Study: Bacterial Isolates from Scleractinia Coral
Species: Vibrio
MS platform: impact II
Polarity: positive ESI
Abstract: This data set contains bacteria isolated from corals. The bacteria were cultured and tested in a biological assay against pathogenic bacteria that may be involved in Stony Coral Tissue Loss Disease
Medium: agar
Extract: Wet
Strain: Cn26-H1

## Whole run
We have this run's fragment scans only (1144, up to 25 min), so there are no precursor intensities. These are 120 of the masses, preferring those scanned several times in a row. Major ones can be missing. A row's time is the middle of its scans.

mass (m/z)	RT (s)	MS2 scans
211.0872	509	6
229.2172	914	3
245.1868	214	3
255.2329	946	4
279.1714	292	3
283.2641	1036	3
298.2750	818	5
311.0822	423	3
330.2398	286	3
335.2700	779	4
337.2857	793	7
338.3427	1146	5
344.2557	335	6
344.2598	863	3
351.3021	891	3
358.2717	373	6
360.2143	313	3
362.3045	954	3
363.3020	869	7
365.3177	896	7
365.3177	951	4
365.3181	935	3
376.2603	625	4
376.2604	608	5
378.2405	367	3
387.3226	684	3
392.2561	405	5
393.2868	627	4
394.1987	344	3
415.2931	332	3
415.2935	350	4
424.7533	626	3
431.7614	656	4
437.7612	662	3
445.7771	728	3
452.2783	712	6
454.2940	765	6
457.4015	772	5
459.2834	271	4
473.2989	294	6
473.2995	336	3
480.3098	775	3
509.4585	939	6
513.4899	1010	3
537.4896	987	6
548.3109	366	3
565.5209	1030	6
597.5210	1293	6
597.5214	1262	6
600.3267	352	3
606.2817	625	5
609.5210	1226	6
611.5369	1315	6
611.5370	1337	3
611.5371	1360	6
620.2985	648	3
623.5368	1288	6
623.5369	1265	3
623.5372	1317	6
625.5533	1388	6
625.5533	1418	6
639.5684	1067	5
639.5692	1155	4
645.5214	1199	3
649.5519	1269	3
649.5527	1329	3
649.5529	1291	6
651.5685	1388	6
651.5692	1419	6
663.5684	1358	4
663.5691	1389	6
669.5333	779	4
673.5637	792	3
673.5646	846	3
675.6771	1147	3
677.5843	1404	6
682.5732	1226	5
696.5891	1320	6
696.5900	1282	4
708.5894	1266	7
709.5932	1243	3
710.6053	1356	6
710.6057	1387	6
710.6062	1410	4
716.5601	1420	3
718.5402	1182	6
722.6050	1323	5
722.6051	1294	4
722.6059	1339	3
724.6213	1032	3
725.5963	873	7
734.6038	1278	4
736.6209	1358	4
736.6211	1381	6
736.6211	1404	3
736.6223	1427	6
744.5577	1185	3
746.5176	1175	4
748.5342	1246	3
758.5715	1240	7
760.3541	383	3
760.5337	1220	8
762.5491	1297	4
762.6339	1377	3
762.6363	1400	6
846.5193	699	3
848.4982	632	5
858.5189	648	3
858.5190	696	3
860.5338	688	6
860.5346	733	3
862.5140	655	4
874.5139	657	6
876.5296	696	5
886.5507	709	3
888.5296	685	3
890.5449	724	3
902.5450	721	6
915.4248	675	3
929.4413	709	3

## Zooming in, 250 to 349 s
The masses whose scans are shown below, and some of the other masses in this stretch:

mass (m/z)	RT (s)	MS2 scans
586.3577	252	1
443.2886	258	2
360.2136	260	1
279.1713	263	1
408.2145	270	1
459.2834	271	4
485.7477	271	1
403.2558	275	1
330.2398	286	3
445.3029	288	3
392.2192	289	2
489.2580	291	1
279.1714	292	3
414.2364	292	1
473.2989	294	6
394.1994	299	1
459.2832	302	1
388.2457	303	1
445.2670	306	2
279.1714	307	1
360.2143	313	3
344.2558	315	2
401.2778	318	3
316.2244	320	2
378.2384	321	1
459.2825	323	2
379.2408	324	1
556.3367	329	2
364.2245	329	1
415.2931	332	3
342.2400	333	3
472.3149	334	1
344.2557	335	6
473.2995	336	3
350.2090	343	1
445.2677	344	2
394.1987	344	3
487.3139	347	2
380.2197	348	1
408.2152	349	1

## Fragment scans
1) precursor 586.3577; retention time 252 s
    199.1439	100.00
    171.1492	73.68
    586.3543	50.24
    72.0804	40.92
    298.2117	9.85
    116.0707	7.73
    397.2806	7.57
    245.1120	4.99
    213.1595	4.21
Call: By mass alone: 171.1492 C9H19N2O+, 116.0707 C5H10NO2+, 72.0804 C4H10N+.

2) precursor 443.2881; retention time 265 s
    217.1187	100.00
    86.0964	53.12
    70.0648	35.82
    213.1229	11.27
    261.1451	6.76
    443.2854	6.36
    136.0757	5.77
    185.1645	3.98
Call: Likely formula C21H38N4O6 ([M+H]+, ion C21H39N4O6+). Estimated probability 0.98. Class: Polypeptides.
Candidates for C21H38N4O6 [M+H]+, with the chance of each:
- CCC(C)C(N)C(=O)NC(C(=O)N1CCCC1C(=O)NC(C(=O)O)C(C)O)C(C)CC (in silico) 0.05
- CCC(C)C(NC(=O)C(N)CC(C)C)C(=O)N1CCCC1C(=O)NC(C(=O)O)C(C)O (in silico) 0.04
- CCC(C)C(N)C(=O)NC(CC(C)C)C(=O)N1CCCC1C(=O)NC(C(=O)O)C(C)O (in silico) 0.03
- none of these 0.88
Annotated peaks:
- 70.0648 C4H8N+
- 86.0964 C5H12N+
- 136.0757 C8H10NO+
- 213.1229 C10H17N2O3+
- 217.1187 C9H17N2O4+
- 261.1451 C11H21N2O5+
- 443.2854 C21H39N4O6+ (precursor)

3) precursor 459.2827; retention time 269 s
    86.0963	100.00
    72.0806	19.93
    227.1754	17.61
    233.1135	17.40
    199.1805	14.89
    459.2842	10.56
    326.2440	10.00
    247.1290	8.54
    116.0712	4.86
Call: Likely formula C21H38N4O7 ([M+H]+, ion C21H39N4O7+). Estimated probability 0.91.
Annotated peaks:
- 72.0806 C4H10N+
- 86.0963 C5H12N+
- 116.0712 C5H10NO2+
- 199.1805 C11H23N2O+
- 227.1754 C12H23N2O2+
- 233.1135 C9H17N2O5+
- 247.1290 C10H19N2O5+
- 326.2440 C17H32N3O3+
- 459.2842 C21H39N4O7+ (precursor)

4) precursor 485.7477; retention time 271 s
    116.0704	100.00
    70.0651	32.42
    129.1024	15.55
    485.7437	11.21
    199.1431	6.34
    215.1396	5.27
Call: By mass alone: 129.1024 C6H13N2O+, 116.0704 C5H10NO2+, 70.0651 C4H8N+. Often a marker: 70.0651 (proline immonium); isomers are possible.

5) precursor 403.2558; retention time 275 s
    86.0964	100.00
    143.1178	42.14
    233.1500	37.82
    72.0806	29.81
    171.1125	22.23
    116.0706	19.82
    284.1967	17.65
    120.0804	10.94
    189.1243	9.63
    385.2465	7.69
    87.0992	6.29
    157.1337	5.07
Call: Likely formula C18H34N4O6 ([M+H]+, ion C18H35N4O6+). Estimated probability 0.96.
Annotated peaks:
- 72.0806 C4H10N+
- 86.0964 C5H12N+
- 116.0706 C5H10NO2+
- 120.0804 C8H10N+
- 143.1178 C7H15N2O+
- 157.1337 C8H17N2O+
- 171.1125 C8H15N2O2+
- 189.1243 C8H17N2O3+
- 233.1500 C10H21N2O4+
- 284.1967 C14H26N3O3+

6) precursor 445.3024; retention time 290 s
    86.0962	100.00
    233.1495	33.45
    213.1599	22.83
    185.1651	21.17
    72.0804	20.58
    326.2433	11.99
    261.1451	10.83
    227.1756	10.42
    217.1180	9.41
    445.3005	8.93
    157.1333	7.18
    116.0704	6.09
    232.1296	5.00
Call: Likely formula C21H40N4O6 ([M+H]+, ion C21H41N4O6+). Estimated probability 0.96.
Annotated peaks:
- 72.0804 C4H10N+
- 86.0962 C5H12N+
- 116.0704 C5H10NO2+
- 157.1333 C8H17N2O+
- 185.1651 C10H21N2O+
- 213.1599 C11H21N2O2+
- 217.1180 C9H17N2O4+
- 227.1756 C12H23N2O2+
- 232.1296 C9H18N3O4+
- 233.1495 C10H21N2O4+
- 261.1451 C11H21N2O5+
- 326.2433 C17H32N3O3+
- 445.3005 C21H41N4O6+ (precursor)

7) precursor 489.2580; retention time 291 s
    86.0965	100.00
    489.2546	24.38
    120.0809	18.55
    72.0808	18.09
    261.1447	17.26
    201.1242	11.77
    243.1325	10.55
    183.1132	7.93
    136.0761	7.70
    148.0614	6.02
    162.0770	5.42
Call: The ion is C21H37N4O9+. Estimated probability 0.99.
Annotated peaks:
- 72.0808 C4H10N+
- 86.0965 C5H12N+
- 120.0809 C8H10N+
- 136.0761 C8H10NO+
- 148.0614 C5H10NO4+
- 162.0770 C6H12NO4+
- 183.1132 C9H15N2O2+
- 201.1242 C9H17N2O3+
- 261.1447 C11H21N2O5+
- 489.2546 C21H37N4O9+ (precursor)

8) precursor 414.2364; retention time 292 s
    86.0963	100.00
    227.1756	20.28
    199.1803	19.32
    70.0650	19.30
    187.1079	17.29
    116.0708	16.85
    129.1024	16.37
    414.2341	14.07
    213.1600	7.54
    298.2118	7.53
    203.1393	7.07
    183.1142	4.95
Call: Likely formula C18H31N5O6 ([M+H]+, ion C18H32N5O6+). Estimated probability 0.76.
Candidates for C18H31N5O6 [M+H]+, with the chance of each:
- CC(C)CC(N)C(=O)NC(CC(N)=O)C(=O)NC(C)C(=O)N1CCCC1C(=O)O (in silico) 0.08
- CCC(C)C(N)C(=O)NC(CC(N)=O)C(=O)NC(C)C(=O)N1CCCC1C(=O)O (in silico) 0.04
- none of these 0.88
Annotated peaks:
- 70.0650 C4H8N+
- 86.0963 C5H12N+
- 116.0708 C5H10NO2+
- 129.1024 C6H13N2O+
- 187.1079 C8H15N2O3+
- 199.1803 C11H23N2O+
- 203.1393 C9H19N2O3+
- 213.1600 C11H21N2O2+
- 227.1756 C12H23N2O2+
- 298.2118 C15H28N3O3+
- 414.2341 C18H32N5O6+ (precursor)

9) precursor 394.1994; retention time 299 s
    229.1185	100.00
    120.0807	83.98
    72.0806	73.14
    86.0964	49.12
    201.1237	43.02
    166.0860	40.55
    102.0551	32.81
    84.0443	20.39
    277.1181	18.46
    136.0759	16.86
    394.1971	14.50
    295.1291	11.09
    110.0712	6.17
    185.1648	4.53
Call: [M+H]+ of C19H27N3O6; a weak lead is Val-Glu-Phe, CC(C)C(N)C(=O)NC(CCC(=O)O)C(=O)NC(Cc1ccccc1)C(=O)O or something close to it. Estimated probability 0.70. Class: Carboxylic acids and derivatives.
Annotated peaks:
- 72.0806 C4H10N+
- 84.0443 C4H6NO+
- 86.0964 C5H12N+
- 102.0551 C4H8NO2+
- 110.0712 C5H8N3+
- 120.0807 C8H10N+
- 136.0759 C8H10NO+
- 166.0860 C9H12NO2+
- 185.1648 C10H21N2O+
- 201.1237 C9H17N2O3+
- 229.1185 C10H17N2O4+
- 277.1181 C14H17N2O4+
- 295.1291 C14H19N2O5+ (loss of C5H9NO)
- 394.1971 C19H28N3O6+ (precursor)

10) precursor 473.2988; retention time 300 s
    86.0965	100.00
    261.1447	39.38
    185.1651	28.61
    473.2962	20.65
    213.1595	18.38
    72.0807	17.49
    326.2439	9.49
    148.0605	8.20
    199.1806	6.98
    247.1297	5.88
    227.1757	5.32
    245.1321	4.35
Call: Likely formula C22H40N4O7 ([M+H]+, ion C22H41N4O7+). Estimated probability 0.99.
Annotated peaks:
- 72.0807 C4H10N+
- 86.0965 C5H12N+
- 148.0605 C5H10NO4+
- 185.1651 C10H21N2O+
- 199.1806 C11H23N2O+
- 213.1595 C11H21N2O2+
- 227.1757 C12H23N2O2+
- 245.1321 C19H17+
- 247.1297 C10H19N2O5+
- 261.1447 C11H21N2O5+
- 326.2439 C17H32N3O3+
- 473.2962 C22H41N4O7+ (precursor)

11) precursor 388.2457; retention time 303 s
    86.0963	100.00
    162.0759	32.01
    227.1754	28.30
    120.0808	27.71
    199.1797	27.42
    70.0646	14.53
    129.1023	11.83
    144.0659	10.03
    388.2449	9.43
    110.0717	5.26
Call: Likely formula C18H33N3O6 ([M+H]+, ion C18H34N3O6+). Estimated probability 0.98.
Annotated peaks:
- 70.0646 C4H8N+
- 86.0963 C5H12N+
- 110.0717 C5H8N3+
- 120.0808 C8H10N+
- 129.1023 C6H13N2O+
- 144.0659 C6H10NO3+
- 162.0759 C6H12NO4+
- 199.1797 C11H23N2O+
- 227.1754 C12H23N2O2+
- 388.2449 C18H34N3O6+ (precursor)

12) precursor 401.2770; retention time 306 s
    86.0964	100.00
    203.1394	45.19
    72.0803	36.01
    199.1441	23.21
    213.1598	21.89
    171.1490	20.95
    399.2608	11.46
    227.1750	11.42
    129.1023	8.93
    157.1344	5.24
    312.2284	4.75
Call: Likely formula C19H36N4O5 ([M+H]+, ion C19H37N4O5+). Estimated probability 0.96.
Candidates for C19H36N4O5 [M+H]+, with the chance of each:
- CCC(C)C(NC(=O)C(NC(=O)C(N)C(C)C)C(C)C)C(=O)NC(C)C(=O)O 0.13
- CCC(C)C(NC(=O)C(C)NC(=O)C(NC(=O)C(N)C(C)C)C(C)C)C(=O)O (in silico) 0.06
- CC(C)CC(NC(=O)C(C)NC(=O)C(NC(=O)C(N)C(C)C)C(C)C)C(=O)O (in silico) 0.05
- none of these 0.76
Annotated peaks:
- 72.0803 C4H10N+
- 86.0964 C5H12N+
- 129.1023 C6H13N2O+
- 157.1344 C8H17N2O+
- 171.1490 C9H19N2O+
- 199.1441 C10H19N2O2+
- 203.1394 C9H19N2O3+
- 213.1598 C11H21N2O2+
- 227.1750 C12H23N2O2+
- 312.2284 C16H30N3O3+ (loss of C3H7NO2)

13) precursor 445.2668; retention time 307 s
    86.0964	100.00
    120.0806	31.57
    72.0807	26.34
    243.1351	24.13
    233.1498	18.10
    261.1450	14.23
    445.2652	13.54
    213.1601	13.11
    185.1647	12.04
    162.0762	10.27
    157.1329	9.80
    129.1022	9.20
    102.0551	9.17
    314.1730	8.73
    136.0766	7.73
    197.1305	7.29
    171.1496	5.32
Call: Likely formula C20H36N4O7 ([M+H]+, ion C20H37N4O7+). Estimated probability 0.91.
Annotated peaks:
- 72.0807 C4H10N+
- 86.0964 C5H12N+
- 102.0551 C4H8NO2+
- 120.0806 C8H10N+
- 129.1022 C6H13N2O+
- 136.0766 C8H10NO+
- 157.1329 C8H17N2O+
- 162.0762 C6H12NO4+
- 171.1496 C9H19N2O+
- 185.1647 C10H21N2O+
- 213.1601 C11H21N2O2+
- 233.1498 C10H21N2O4+
- 243.1351 C11H19N2O4+
- 261.1450 C11H21N2O5+
- 445.2652 C20H37N4O7+ (precursor)

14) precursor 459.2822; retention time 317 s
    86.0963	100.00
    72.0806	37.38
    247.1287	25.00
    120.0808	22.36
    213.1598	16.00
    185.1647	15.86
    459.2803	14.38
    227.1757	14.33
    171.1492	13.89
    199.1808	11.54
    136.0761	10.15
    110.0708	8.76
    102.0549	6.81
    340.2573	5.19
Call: Likely formula C21H38N4O7 ([M+H]+, ion C21H39N4O7+). Estimated probability 0.96.
Annotated peaks:
- 72.0806 C4H10N+
- 86.0963 C5H12N+
- 102.0549 C4H8NO2+
- 110.0708 C5H8N3+
- 120.0808 C8H10N+
- 136.0761 C8H10NO+
- 171.1492 C9H19N2O+
- 185.1647 C10H21N2O+
- 199.1808 C11H23N2O+
- 213.1598 C11H21N2O2+
- 227.1757 C12H23N2O2+
- 247.1287 C10H19N2O5+
- 459.2803 C21H39N4O7+ (precursor)

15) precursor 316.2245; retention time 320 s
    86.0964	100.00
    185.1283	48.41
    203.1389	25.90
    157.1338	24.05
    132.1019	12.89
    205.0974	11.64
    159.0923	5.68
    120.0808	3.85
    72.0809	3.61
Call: Likely formula C15H29N3O4 ([M+H]+, ion C15H30N3O4+). Estimated probability 0.99.
Candidates for C15H29N3O4 [M+H]+, with the chance of each:
- Leu-Ala-Leu, CC(C)CC(N)C(=O)NC(C)C(=O)NC(CC(C)C)C(=O)O 0.13
- none of these 0.87
Annotated peaks:
- 86.0964 C5H12N+
- 132.1019 C6H14NO2+
- 157.1338 C8H17N2O+
- 159.0923 C10H11N2+
- 185.1283 C9H17N2O2+
- 203.1389 C9H19N2O3+

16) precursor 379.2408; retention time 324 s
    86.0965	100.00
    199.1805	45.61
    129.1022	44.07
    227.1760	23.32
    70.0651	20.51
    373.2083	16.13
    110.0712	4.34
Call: By mass alone: 129.1022 C6H13N2O+, 86.0965 C5H12N+, 70.0651 C4H8N+. Often a marker: 86.0965 (leucine or isoleucine immonium), 70.0651 (proline immonium); isomers are possible. Formula candidates: C24H31N2O2+, score 0.17.

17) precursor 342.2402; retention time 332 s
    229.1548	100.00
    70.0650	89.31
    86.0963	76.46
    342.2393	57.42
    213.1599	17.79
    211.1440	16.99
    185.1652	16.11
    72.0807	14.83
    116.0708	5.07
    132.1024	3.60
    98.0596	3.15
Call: Putatively diprotin A (C17H31N3O4, [M+H]+): CCC(C)C(N)C(=O)N1CCCC1C(=O)NC(C(=O)O)C(C)CC Stereochemistry is not determined.
Annotated peaks:
- 70.0650 C4H8N+
- 72.0807 C4H10N+
- 86.0963 C5H12N+
- 98.0596 C5H8NO+
- 116.0708 C5H10NO2+
- 132.1024 C6H14NO2+
- 211.1440 C11H19N2O2+
- 229.1548 C11H21N2O3+
- 342.2393 C17H32N3O4+ (precursor)

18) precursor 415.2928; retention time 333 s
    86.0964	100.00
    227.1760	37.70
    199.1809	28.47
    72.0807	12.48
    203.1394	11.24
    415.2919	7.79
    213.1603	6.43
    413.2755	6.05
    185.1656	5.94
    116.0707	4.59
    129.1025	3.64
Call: Likely formula C20H38N4O5 ([M+H]+, ion C20H39N4O5+). Estimated probability 0.95.
Annotated peaks:
- 72.0807 C4H10N+
- 86.0964 C5H12N+
- 116.0707 C5H10NO2+
- 185.1656 C10H21N2O+
- 199.1809 C11H23N2O+
- 203.1394 C9H19N2O3+
- 213.1603 C11H21N2O2+
- 227.1760 C12H23N2O2+
- 415.2919 C20H39N4O5+ (precursor)

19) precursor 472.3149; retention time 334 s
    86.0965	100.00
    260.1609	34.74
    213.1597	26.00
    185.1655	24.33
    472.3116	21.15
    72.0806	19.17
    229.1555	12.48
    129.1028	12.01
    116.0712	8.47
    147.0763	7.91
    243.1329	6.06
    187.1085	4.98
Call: Likely formula C22H41N5O6 ([M+H]+, ion C22H42N5O6+). Estimated probability 0.96.
Annotated peaks:
- 72.0806 C4H10N+
- 86.0965 C5H12N+
- 116.0712 C5H10NO2+
- 129.1028 C6H13N2O+
- 147.0763 C5H11N2O3+
- 185.1655 C10H21N2O+
- 187.1085 C8H15N2O3+
- 213.1597 C11H21N2O2+
- 229.1555 C11H21N2O3+
- 260.1609 C11H22N3O4+
- 472.3116 C22H42N5O6+ (precursor)

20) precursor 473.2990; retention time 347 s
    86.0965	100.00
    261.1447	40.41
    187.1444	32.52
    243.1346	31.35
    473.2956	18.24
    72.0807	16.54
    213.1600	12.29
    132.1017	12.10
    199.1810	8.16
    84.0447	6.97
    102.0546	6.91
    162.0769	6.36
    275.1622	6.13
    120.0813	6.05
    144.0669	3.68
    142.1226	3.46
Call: Likely formula C22H40N4O7 ([M+H]+, ion C22H41N4O7+). Estimated probability 0.93.
Annotated peaks:
- 72.0807 C4H10N+
- 84.0447 C4H6NO+
- 86.0965 C5H12N+
- 102.0546 C4H8NO2+
- 120.0813 C8H10N+
- 132.1017 C6H14NO2+
- 162.0769 C6H12NO4+
- 187.1444 C9H19N2O2+
- 199.1810 C11H23N2O+
- 213.1600 C11H21N2O2+
- 243.1346 C11H19N2O4+
- 261.1447 C11H21N2O5+
- 473.2956 C22H41N4O7+ (precursor)

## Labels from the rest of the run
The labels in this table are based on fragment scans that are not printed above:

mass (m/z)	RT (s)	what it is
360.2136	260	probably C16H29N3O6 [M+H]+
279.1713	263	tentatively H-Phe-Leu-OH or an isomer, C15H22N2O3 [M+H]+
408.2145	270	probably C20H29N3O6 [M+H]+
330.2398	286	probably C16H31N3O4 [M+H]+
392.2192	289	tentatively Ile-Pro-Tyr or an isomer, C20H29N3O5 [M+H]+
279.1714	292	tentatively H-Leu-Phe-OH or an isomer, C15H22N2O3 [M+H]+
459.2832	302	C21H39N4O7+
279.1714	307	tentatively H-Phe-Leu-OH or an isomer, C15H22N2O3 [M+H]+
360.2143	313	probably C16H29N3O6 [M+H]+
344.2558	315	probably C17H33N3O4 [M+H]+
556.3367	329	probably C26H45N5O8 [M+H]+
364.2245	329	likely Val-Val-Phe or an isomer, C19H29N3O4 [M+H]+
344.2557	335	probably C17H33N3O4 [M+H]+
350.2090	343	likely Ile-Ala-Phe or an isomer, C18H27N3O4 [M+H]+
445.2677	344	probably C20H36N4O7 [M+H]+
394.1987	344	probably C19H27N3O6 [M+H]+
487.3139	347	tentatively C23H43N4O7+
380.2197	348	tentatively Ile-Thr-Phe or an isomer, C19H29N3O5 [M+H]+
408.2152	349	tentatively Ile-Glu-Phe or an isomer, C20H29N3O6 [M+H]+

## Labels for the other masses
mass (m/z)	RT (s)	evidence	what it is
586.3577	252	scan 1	not assigned
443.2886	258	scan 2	probably C21H38N4O6 [M+H]+
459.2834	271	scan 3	probably C21H38N4O7 [M+H]+
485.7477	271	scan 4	not assigned
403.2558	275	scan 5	probably C18H34N4O6 [M+H]+
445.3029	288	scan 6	probably C21H40N4O6 [M+H]+
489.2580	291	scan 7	C21H37N4O9+
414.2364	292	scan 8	probably C18H31N5O6 [M+H]+
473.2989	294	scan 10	probably C22H40N4O7 [M+H]+
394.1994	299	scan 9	tentatively Val-Glu-Phe or an isomer, C19H27N3O6 [M+H]+
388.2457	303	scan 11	probably C18H33N3O6 [M+H]+
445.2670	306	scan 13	probably C20H36N4O7 [M+H]+
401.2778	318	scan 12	probably C19H36N4O5 [M+H]+
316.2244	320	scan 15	probably C15H29N3O4 [M+H]+
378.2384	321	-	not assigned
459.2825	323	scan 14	probably C21H38N4O7 [M+H]+
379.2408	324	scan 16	not assigned
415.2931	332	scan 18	probably C20H38N4O5 [M+H]+
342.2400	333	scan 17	putatively diprotin A or an isomer, C17H31N3O4 [M+H]+
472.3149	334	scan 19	probably C22H41N5O6 [M+H]+
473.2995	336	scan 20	probably C22H40N4O7 [M+H]+